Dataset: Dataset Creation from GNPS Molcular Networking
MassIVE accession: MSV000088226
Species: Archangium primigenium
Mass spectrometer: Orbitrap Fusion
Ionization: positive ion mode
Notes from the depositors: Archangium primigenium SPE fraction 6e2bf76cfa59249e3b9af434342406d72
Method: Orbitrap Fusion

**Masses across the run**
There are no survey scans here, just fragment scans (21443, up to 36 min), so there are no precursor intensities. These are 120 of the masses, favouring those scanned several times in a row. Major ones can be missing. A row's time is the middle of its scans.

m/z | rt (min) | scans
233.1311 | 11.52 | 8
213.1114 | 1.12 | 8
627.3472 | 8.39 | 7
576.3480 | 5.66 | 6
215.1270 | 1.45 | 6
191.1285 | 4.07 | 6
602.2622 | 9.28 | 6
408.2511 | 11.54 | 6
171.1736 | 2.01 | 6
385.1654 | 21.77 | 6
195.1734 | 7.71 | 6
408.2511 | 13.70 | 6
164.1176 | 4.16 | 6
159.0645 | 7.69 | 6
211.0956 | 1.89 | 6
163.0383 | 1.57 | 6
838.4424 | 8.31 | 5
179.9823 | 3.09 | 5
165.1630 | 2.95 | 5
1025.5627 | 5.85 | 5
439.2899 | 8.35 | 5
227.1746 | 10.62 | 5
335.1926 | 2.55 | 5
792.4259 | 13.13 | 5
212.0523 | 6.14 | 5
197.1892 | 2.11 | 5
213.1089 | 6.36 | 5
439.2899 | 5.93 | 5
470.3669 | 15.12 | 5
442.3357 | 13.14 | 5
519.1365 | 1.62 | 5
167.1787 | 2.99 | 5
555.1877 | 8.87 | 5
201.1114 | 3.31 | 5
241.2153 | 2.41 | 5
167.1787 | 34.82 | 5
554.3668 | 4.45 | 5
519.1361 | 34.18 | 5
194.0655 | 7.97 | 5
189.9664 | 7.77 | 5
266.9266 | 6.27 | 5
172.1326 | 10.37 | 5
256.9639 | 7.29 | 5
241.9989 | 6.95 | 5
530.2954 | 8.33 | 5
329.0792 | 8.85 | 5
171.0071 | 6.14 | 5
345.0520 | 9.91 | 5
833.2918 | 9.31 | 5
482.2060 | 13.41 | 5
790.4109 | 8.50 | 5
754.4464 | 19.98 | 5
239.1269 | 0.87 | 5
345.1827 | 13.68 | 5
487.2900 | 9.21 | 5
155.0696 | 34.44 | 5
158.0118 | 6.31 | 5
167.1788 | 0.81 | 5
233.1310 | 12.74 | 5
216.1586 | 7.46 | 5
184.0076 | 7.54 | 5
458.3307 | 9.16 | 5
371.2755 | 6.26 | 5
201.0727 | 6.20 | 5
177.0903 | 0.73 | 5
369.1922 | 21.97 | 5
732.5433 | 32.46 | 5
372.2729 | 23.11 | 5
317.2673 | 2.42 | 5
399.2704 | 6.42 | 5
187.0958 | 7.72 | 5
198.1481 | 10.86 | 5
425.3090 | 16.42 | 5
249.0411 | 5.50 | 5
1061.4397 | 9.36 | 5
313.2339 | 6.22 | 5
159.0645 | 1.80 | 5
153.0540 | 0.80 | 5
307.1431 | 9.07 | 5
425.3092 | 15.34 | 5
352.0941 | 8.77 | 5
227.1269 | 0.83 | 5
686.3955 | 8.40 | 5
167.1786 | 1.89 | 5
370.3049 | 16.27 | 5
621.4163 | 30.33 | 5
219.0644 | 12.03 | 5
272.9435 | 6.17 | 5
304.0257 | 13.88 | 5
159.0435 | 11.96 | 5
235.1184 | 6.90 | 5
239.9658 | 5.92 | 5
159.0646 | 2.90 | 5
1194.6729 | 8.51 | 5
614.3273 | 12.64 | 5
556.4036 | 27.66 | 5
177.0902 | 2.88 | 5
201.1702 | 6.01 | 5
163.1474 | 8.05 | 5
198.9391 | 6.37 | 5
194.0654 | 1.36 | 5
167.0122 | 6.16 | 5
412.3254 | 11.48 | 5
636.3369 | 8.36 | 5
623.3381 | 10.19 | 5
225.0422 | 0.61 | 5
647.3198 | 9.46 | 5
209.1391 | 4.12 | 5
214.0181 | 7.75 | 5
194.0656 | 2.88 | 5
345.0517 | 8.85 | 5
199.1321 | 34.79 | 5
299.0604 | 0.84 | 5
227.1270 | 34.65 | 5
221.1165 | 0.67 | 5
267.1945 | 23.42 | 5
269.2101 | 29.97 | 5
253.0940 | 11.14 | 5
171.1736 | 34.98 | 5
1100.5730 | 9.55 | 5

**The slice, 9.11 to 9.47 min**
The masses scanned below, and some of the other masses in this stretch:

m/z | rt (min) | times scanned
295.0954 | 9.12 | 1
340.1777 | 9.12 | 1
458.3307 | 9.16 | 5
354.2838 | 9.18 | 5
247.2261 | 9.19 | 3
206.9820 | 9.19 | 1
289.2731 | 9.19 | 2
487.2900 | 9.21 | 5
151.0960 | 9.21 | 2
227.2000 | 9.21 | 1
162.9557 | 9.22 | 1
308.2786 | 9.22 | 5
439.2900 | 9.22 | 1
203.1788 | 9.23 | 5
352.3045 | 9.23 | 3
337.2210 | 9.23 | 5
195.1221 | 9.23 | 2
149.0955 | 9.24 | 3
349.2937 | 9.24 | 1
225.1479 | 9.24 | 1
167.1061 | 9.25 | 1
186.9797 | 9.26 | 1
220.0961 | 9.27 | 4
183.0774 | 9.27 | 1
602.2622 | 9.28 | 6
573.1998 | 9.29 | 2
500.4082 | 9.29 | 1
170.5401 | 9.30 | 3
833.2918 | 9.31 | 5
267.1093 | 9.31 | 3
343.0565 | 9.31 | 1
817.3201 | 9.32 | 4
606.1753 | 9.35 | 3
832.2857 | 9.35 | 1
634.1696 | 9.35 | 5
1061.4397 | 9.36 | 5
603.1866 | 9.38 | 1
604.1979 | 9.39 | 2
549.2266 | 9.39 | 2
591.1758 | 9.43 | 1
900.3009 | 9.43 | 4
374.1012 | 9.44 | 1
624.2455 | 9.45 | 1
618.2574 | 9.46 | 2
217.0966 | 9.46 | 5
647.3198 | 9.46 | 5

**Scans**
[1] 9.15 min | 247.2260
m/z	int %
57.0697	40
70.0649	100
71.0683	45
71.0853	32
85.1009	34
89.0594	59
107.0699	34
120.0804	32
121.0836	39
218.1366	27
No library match. No formula scored well. Low-mass fragments fit 107.0699 C4H11O3+, 89.0594 C4H9O2+, 85.1009 C6H13+, 71.0853 C5H11+, 57.0697 C4H9+.

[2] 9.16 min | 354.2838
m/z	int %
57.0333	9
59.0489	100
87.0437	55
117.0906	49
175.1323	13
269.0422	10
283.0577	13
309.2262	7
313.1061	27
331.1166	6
Ion C17H40NO6+, likely [M+NH4]+ of C17H36O6; structure open. Estimated probability 0.94. Likely class: Organooxygen compounds.
Annotated peaks:
- 57.0333 C3H5O+
- 59.0489 C3H7O+
- 87.0437 C4H7O2+
- 117.0906 C6H13O2+
- 175.1323 C9H19O3+
- 309.2262 C15H33O6+ (C2H7N lost)

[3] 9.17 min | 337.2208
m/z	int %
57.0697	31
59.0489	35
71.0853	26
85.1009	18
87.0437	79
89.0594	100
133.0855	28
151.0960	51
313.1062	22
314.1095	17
Ion C16H33O7+, likely [M+H]+ of C16H32O7; structure open. Estimated probability 0.86.
Annotated peaks:
- 57.0697 C4H9+
- 59.0489 C3H7O+
- 71.0853 C5H11+
- 85.1009 C6H13+
- 87.0437 C4H7O2+
- 89.0594 C4H9O2+
- 133.0855 C6H13O3+
- 151.0960 C6H15O4+

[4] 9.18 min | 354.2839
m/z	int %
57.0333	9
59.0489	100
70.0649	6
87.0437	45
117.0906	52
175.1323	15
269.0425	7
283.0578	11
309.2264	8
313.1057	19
Ion C17H40NO6+, likely [M+NH4]+ of C17H36O6; structure open. Estimated probability 0.96. Likely class: Organooxygen compounds.
Annotated peaks:
- 57.0333 C3H5O+
- 59.0489 C3H7O+
- 87.0437 C4H7O2+
- 117.0906 C6H13O2+
- 175.1323 C9H19O3+
- 309.2264 C15H33O6+ (C2H7N lost)
Possible structures for C17H36O6 [M+NH4]+ (probability):
- 0.10 CCOCC(C)OCC(C)OCC(C)OCC(C)OCC(C)O
- 0.90 other

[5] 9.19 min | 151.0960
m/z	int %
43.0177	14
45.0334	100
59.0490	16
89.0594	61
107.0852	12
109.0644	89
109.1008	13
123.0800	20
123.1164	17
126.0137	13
Composition C6H15O4+; not identified further. May be an in-source fragment. Estimated probability 1.00.
Annotated peaks:
- 43.0177 C2H3O+
- 45.0334 C2H5O+
- 59.0490 C3H7O+ (C3H8O3 lost)
- 89.0594 C4H9O2+ (C2H6O2 lost)

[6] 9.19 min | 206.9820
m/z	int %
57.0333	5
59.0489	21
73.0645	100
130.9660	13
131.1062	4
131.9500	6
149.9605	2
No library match. No formula scored well.

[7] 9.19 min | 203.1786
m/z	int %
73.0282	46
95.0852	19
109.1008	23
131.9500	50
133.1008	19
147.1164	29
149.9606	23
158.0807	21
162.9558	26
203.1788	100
Composition C15H23+; not identified further.

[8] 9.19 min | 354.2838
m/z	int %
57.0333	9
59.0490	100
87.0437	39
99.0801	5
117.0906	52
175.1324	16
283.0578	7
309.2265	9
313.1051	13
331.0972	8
Ion C17H40NO6+, likely [M+NH4]+ of C17H36O6; structure open. Estimated probability 0.97. Likely class: Organooxygen compounds.
Annotated peaks:
- 57.0333 C3H5O+
- 59.0490 C3H7O+
- 87.0437 C4H7O2+
- 99.0801 C6H11O+
- 117.0906 C6H13O2+
- 175.1324 C9H19O3+
- 309.2265 C15H33O6+ (C2H7N lost)
Possible structures for C17H36O6 [M+NH4]+ (probability):
- 0.10 CCOCC(C)OCC(C)OCC(C)OCC(C)OCC(C)O
- 0.90 other

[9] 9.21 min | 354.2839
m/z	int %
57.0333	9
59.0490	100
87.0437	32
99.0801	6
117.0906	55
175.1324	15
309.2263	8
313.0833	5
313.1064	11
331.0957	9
Ion C17H40NO6+, likely [M+NH4]+ of C17H36O6; structure open. Estimated probability 0.97. Likely class: Organooxygen compounds.
Annotated peaks:
- 57.0333 C3H5O+
- 59.0490 C3H7O+
- 87.0437 C4H7O2+
- 99.0801 C6H11O+
- 117.0906 C6H13O2+
- 175.1324 C9H19O3+
- 309.2263 C15H33O6+ (C2H7N lost)
Possible structures for C17H36O6 [M+NH4]+ (probability):
- 0.10 CCOCC(C)OCC(C)OCC(C)OCC(C)OCC(C)O
- 0.90 other

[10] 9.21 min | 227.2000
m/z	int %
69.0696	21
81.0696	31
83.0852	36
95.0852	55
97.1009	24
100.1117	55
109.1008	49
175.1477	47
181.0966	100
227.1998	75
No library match. No formula scored well. Low-mass fragments fit 109.1008 C8H13+, 97.1009 C7H13+, 95.0852 C7H11+, 83.0852 C6H11+, 81.0696 C6H9+, 69.0696 C5H9+.

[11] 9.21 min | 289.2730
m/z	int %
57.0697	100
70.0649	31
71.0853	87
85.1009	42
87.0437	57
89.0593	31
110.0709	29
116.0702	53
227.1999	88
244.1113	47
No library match. No formula scored well. Low-mass fragments fit 89.0593 C4H9O2+, 87.0437 C4H7O2+, 85.1009 C6H13+, 71.0853 C5H11+, 70.0649 C4H8N+, 57.0697 C4H9+.

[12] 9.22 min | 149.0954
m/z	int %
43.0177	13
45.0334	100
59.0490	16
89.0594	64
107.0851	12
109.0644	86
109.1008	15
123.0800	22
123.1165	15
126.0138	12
Composition C10H13O+; not identified further. Estimated probability 1.00.
Annotated peaks:
- 43.0177 C2H3O+
- 45.0334 C2H5O+
- 59.0490 C3H7O+ (C7H6 lost)
- 107.0851 C8H11+ (C2H2O lost)
- 109.0644 C7H9O+ (C3H4 lost)
- 123.0800 C8H11O+ (C2H2 lost)

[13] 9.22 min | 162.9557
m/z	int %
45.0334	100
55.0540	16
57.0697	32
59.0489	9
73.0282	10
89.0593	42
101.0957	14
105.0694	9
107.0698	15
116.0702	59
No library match. No formula scored well.

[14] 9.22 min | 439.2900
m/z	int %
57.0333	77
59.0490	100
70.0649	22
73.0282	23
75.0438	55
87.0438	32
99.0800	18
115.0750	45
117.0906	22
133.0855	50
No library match. Ranked ion formulas (unconfirmed): C22H39N4O5+ 0.73. Top candidate: [M+H]+ of C22H38N4O5. If C22H39N4O5+: fragment formulas: 117.0906 C6H13O2+, 115.0750 C6H11O2+, 99.0800 C6H11O+, 87.0438 C4H7O2+, 75.0438 C3H7O2+, 73.0282 C3H5O2+, 70.0649 C4H8N+, 59.0490 C3H7O+, 57.0333 C3H5O+.

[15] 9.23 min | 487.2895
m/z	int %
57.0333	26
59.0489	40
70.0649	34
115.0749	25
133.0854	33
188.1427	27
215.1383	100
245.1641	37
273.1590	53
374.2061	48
Ion C26H39N4O5+, likely [M+H]+ of C26H38N4O5; structure open. Estimated probability 0.88.
Annotated peaks:
- 57.0333 C3H5O+
- 59.0489 C3H7O+
- 70.0649 C4H8N+
- 115.0749 C6H11O2+
- 188.1427 C13H18N+
- 215.1383 C10H19N2O3+
- 245.1641 C15H21N2O+
- 273.1590 C16H21N2O2+
- 374.2061 C20H28N3O4+

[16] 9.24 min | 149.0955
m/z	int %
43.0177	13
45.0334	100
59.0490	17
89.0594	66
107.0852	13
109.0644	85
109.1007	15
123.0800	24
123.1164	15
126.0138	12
Composition C10H13O+; not identified further. Estimated probability 1.00.
Annotated peaks:
- 43.0177 C2H3O+
- 45.0334 C2H5O+
- 59.0490 C3H7O+ (C7H6 lost)
- 107.0852 C8H11+ (C2H2O lost)
- 109.0644 C7H9O+ (C3H4 lost)
- 123.0800 C8H11O+ (C2H2 lost)

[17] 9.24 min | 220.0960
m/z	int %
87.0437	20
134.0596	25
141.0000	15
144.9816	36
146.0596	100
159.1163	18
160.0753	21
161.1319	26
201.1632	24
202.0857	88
Composition C12H14NO3+; not identified further. Estimated probability 1.00.
Annotated peaks:
- 87.0437 C4H7O2+
- 134.0596 C8H8NO+ (C4H6O2 lost)
- 146.0596 C9H8NO+ (C3H6O2 lost)
- 160.0753 C10H10NO+ (C2H4O2 lost)
- 202.0857 C12H12NO2+ (H2O lost)

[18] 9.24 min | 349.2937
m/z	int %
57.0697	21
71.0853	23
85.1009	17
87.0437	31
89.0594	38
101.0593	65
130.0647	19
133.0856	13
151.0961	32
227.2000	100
Ion formula probably C19H41O5+. Estimated probability 0.84. Likely class: Organooxygen compounds.
Annotated peaks:
- 57.0697 C4H9+
- 71.0853 C5H11+
- 85.1009 C6H13+
- 87.0437 C4H7O2+
- 101.0593 C5H9O2+
- 151.0961 C6H15O4+

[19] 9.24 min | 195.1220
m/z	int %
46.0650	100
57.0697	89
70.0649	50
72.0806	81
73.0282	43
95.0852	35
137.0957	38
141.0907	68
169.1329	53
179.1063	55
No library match. No formula scored well. Losses from the precursor: 3 H2O to 141.0907. Low-mass fragments fit 72.0806 C4H10N+, 70.0649 C4H8N+, 57.0697 C4H9+, 46.0650 C2H8N+.

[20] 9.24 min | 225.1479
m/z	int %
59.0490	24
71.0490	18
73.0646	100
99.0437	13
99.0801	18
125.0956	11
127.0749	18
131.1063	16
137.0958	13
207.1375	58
Composition C13H21O3+; not identified further. Estimated probability 1.00.
Annotated peaks:
- 59.0490 C3H7O+
- 71.0490 C4H7O+
- 73.0646 C4H9O+
- 99.0437 C5H7O2+
- 99.0801 C6H11O+
- 125.0956 C8H13O+
- 127.0749 C7H11O2+ (C6H10O lost)
- 131.1063 C7H15O2+ (C6H6O lost)
- 137.0958 C9H13O+ (C4H8O2 lost)
- 207.1375 C13H19O2+ (H2O lost)

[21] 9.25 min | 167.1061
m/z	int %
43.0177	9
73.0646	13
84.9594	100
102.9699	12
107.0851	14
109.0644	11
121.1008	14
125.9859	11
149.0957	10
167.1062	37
Ion C10H15O2+, likely [M+H]+ of C10H14O2; structure open.

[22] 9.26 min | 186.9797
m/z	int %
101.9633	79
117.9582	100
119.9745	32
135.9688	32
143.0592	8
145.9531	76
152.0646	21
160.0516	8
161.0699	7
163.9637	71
Reads as inorganic or metal-containing ion. Estimated probability 0.80.

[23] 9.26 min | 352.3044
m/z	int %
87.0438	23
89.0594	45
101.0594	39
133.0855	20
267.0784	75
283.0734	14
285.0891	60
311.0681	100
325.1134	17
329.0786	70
Composition C18H42NO5+; not identified further. This scan alone may not settle the call. Some main peaks are unassigned, so the spectrum may be mixed.

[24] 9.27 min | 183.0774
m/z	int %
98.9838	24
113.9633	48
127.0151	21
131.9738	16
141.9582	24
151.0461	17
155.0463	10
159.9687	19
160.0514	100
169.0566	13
Ion formula probably C6H16O4P+. This scan alone may not settle the call. Some main peaks are unassigned, so the spectrum may be mixed.

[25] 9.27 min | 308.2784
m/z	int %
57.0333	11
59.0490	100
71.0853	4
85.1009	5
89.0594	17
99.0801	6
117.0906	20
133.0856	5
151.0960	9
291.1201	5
Ion formula probably C16H38NO4+. Estimated probability 0.55.
Annotated peaks:
- 57.0333 C3H5O+
- 59.0490 C3H7O+
- 71.0853 C5H11+
- 85.1009 C6H13+
- 99.0801 C6H11O+
- 117.0906 C6H13O2+
- 151.0960 C6H15O4+

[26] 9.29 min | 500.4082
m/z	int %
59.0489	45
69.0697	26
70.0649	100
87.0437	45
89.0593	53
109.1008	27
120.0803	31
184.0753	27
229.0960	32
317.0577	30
Ion formula probably C32H54NO3+. This scan alone may not settle the call. Estimated probability 0.87.
Annotated peaks:
- 59.0489 C3H7O+
- 69.0697 C5H9+
- 87.0437 C4H7O2+
- 109.1008 C8H13+
- 184.0753 C12H10NO+

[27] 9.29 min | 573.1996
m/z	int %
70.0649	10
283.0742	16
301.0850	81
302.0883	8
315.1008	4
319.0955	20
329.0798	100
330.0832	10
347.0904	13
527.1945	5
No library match. Ranked ion formulas (unconfirmed): C35H29N2O6+ 0.81. Top candidate: [M+H]+ of C35H28N2O6. If C35H29N2O6+: fragment formulas: 527.1945 C34H27N2O4+, 347.0904 C21H15O5+, 329.0798 C21H13O4+, 319.0955 C20H15O4+, 315.1008 C21H15O3+, 301.0850 C20H13O3+, 283.0742 C20H11O2+, 70.0649 C4H8N+.

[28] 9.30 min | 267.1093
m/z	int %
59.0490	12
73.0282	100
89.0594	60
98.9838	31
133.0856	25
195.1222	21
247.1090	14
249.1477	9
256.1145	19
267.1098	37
Likely cyclo(L-Phe-D-Pro), O=C1NC(Cc2ccccc2)C(=O)N2CCCC12 or a close isomer (C14H16N2O2, [M+Na]+). Estimated probability 0.75. Likely class: Carboxylic acids and derivatives. This ion alone may not settle the call.
Annotated peaks:
- 59.0490 C3H7O+
- 73.0282 C3H5O2+
- 267.1098 C14H16N2NaO2+ precursor

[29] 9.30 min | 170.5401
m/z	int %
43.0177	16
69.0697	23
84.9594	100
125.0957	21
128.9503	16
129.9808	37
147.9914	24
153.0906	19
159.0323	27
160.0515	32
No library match. No formula scored well.

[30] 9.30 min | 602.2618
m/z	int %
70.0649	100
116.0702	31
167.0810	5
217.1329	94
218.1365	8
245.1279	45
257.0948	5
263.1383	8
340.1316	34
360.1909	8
Ion C29H40N5O7S+, likely [M+H]+ of C29H39N5O7S; structure open. Estimated probability 0.99. Likely class: Polypeptides.
Annotated peaks:
- 70.0649 C4H8N+
- 116.0702 C5H10NO2+
- 167.0810 C8H11N2O2+
- 217.1329 C13H17N2O+
- 245.1279 C14H17N2O2+
- 263.1383 C14H19N2O3+
- 340.1316 C15H22N3O4S+
- 360.1909 C19H26N3O4+
Possible structures for C29H39N5O7S [M+H]+ (probability):
- 0.21 CSCCC(NC(=O)C1CCC(=O)N1)C(=O)N1CCCC1C(=O)NC(Cc1ccccc1)C(=O)N1CCCC1C(=O)O (in silico)
- 0.79 other

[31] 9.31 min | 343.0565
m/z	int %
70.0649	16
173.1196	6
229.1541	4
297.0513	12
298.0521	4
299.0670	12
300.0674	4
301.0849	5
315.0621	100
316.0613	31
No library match. No formula scored well. Losses from the precursor: CO to 315.0621, CO2 to 299.0670, CH2O2 to 297.0513. Low-mass fragments fit 70.0649 C4H8N+.

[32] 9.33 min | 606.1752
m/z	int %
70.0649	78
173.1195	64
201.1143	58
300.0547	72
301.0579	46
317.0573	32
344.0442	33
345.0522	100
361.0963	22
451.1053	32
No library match. No formula scored well. Low-mass fragments fit 70.0649 C4H8N+.

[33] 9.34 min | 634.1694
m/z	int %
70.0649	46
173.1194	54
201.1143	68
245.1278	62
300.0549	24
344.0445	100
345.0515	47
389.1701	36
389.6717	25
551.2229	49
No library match. No formula scored well. Low-mass fragments fit 70.0649 C4H8N+.

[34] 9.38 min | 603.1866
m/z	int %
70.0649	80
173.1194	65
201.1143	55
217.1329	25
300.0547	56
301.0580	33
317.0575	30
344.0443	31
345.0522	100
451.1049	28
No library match. No formula scored well. Low-mass fragments fit 70.0649 C4H8N+.

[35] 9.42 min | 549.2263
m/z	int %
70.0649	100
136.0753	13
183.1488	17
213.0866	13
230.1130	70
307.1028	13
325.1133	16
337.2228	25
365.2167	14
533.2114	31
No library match. No formula scored well. Low-mass fragments fit 136.0753 C8H10NO+, 70.0649 C4H8N+.

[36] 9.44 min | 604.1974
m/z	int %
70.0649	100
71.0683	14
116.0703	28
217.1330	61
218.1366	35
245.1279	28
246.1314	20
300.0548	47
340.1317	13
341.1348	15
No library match. No formula scored well. Low-mass fragments fit 116.0703 C5H10NO2+, 70.0649 C4H8N+.

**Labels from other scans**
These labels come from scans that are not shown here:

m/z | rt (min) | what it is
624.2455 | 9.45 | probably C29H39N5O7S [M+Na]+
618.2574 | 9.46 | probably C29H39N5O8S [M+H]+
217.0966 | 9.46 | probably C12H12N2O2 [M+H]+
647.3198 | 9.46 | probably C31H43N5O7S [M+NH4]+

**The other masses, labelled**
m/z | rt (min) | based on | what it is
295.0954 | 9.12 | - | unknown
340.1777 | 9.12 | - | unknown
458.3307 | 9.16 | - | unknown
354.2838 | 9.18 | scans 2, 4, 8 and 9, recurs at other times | probably C17H36O6 [M+NH4]+ (perhaps background, or a peak's tail)
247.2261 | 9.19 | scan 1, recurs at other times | unknown (perhaps background, or a peak's tail)
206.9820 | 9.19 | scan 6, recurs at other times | unknown (perhaps background, or a peak's tail)
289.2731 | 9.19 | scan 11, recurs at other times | unknown (perhaps background, or a peak's tail)
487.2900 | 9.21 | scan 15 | probably C26H38N4O5 [M+H]+
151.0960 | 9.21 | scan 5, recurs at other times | C6H15O4+ (perhaps background, or a peak's tail)
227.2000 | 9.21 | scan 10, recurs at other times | unknown (perhaps background, or a peak's tail)
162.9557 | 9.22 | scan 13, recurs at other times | unknown (perhaps background, or a peak's tail)
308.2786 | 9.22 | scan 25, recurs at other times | tentatively C16H38NO4+ (perhaps background, or a peak's tail)
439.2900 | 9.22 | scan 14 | unknown
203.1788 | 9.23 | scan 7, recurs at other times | probably C15H23+ (perhaps background, or a peak's tail)
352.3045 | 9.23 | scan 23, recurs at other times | probably C18H42NO5+ (the spectrum may be mixed) (perhaps background, or a peak's tail)
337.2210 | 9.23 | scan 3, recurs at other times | probably C16H32O7 [M+H]+ (perhaps background, or a peak's tail)
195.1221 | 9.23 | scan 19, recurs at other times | unknown (perhaps background, or a peak's tail)
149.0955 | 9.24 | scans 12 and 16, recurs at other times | C10H13O+ (perhaps background, or a peak's tail)
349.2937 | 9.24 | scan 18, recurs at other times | tentatively C19H41O5+ (perhaps background, or a peak's tail)
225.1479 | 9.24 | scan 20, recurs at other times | C13H21O3+ (perhaps background, or a peak's tail)
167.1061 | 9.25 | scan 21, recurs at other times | probably C10H14O2 [M+H]+ (perhaps background, or a peak's tail)
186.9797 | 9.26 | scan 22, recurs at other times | probably an inorganic or metal-containing ion (perhaps background, or a peak's tail)
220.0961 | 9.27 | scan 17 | C12H14NO3+
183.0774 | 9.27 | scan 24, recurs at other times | tentatively C6H16O4P+ (the spectrum may be mixed) (perhaps background, or a peak's tail)
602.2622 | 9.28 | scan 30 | probably C29H39N5O7S [M+H]+
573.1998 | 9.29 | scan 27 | unknown
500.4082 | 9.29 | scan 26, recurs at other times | tentatively C32H54NO3+ (perhaps background, or a peak's tail)
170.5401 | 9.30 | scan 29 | unknown
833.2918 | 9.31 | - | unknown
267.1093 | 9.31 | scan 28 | likely cyclo(L-Phe-D-Pro) or an isomer, C14H16N2O2 [M+Na]+
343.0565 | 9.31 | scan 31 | unknown
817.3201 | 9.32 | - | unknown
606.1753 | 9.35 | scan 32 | unknown
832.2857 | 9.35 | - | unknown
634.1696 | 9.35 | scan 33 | unknown
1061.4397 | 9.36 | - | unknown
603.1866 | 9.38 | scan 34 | unknown
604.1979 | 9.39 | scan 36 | unknown
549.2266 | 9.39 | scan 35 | unknown
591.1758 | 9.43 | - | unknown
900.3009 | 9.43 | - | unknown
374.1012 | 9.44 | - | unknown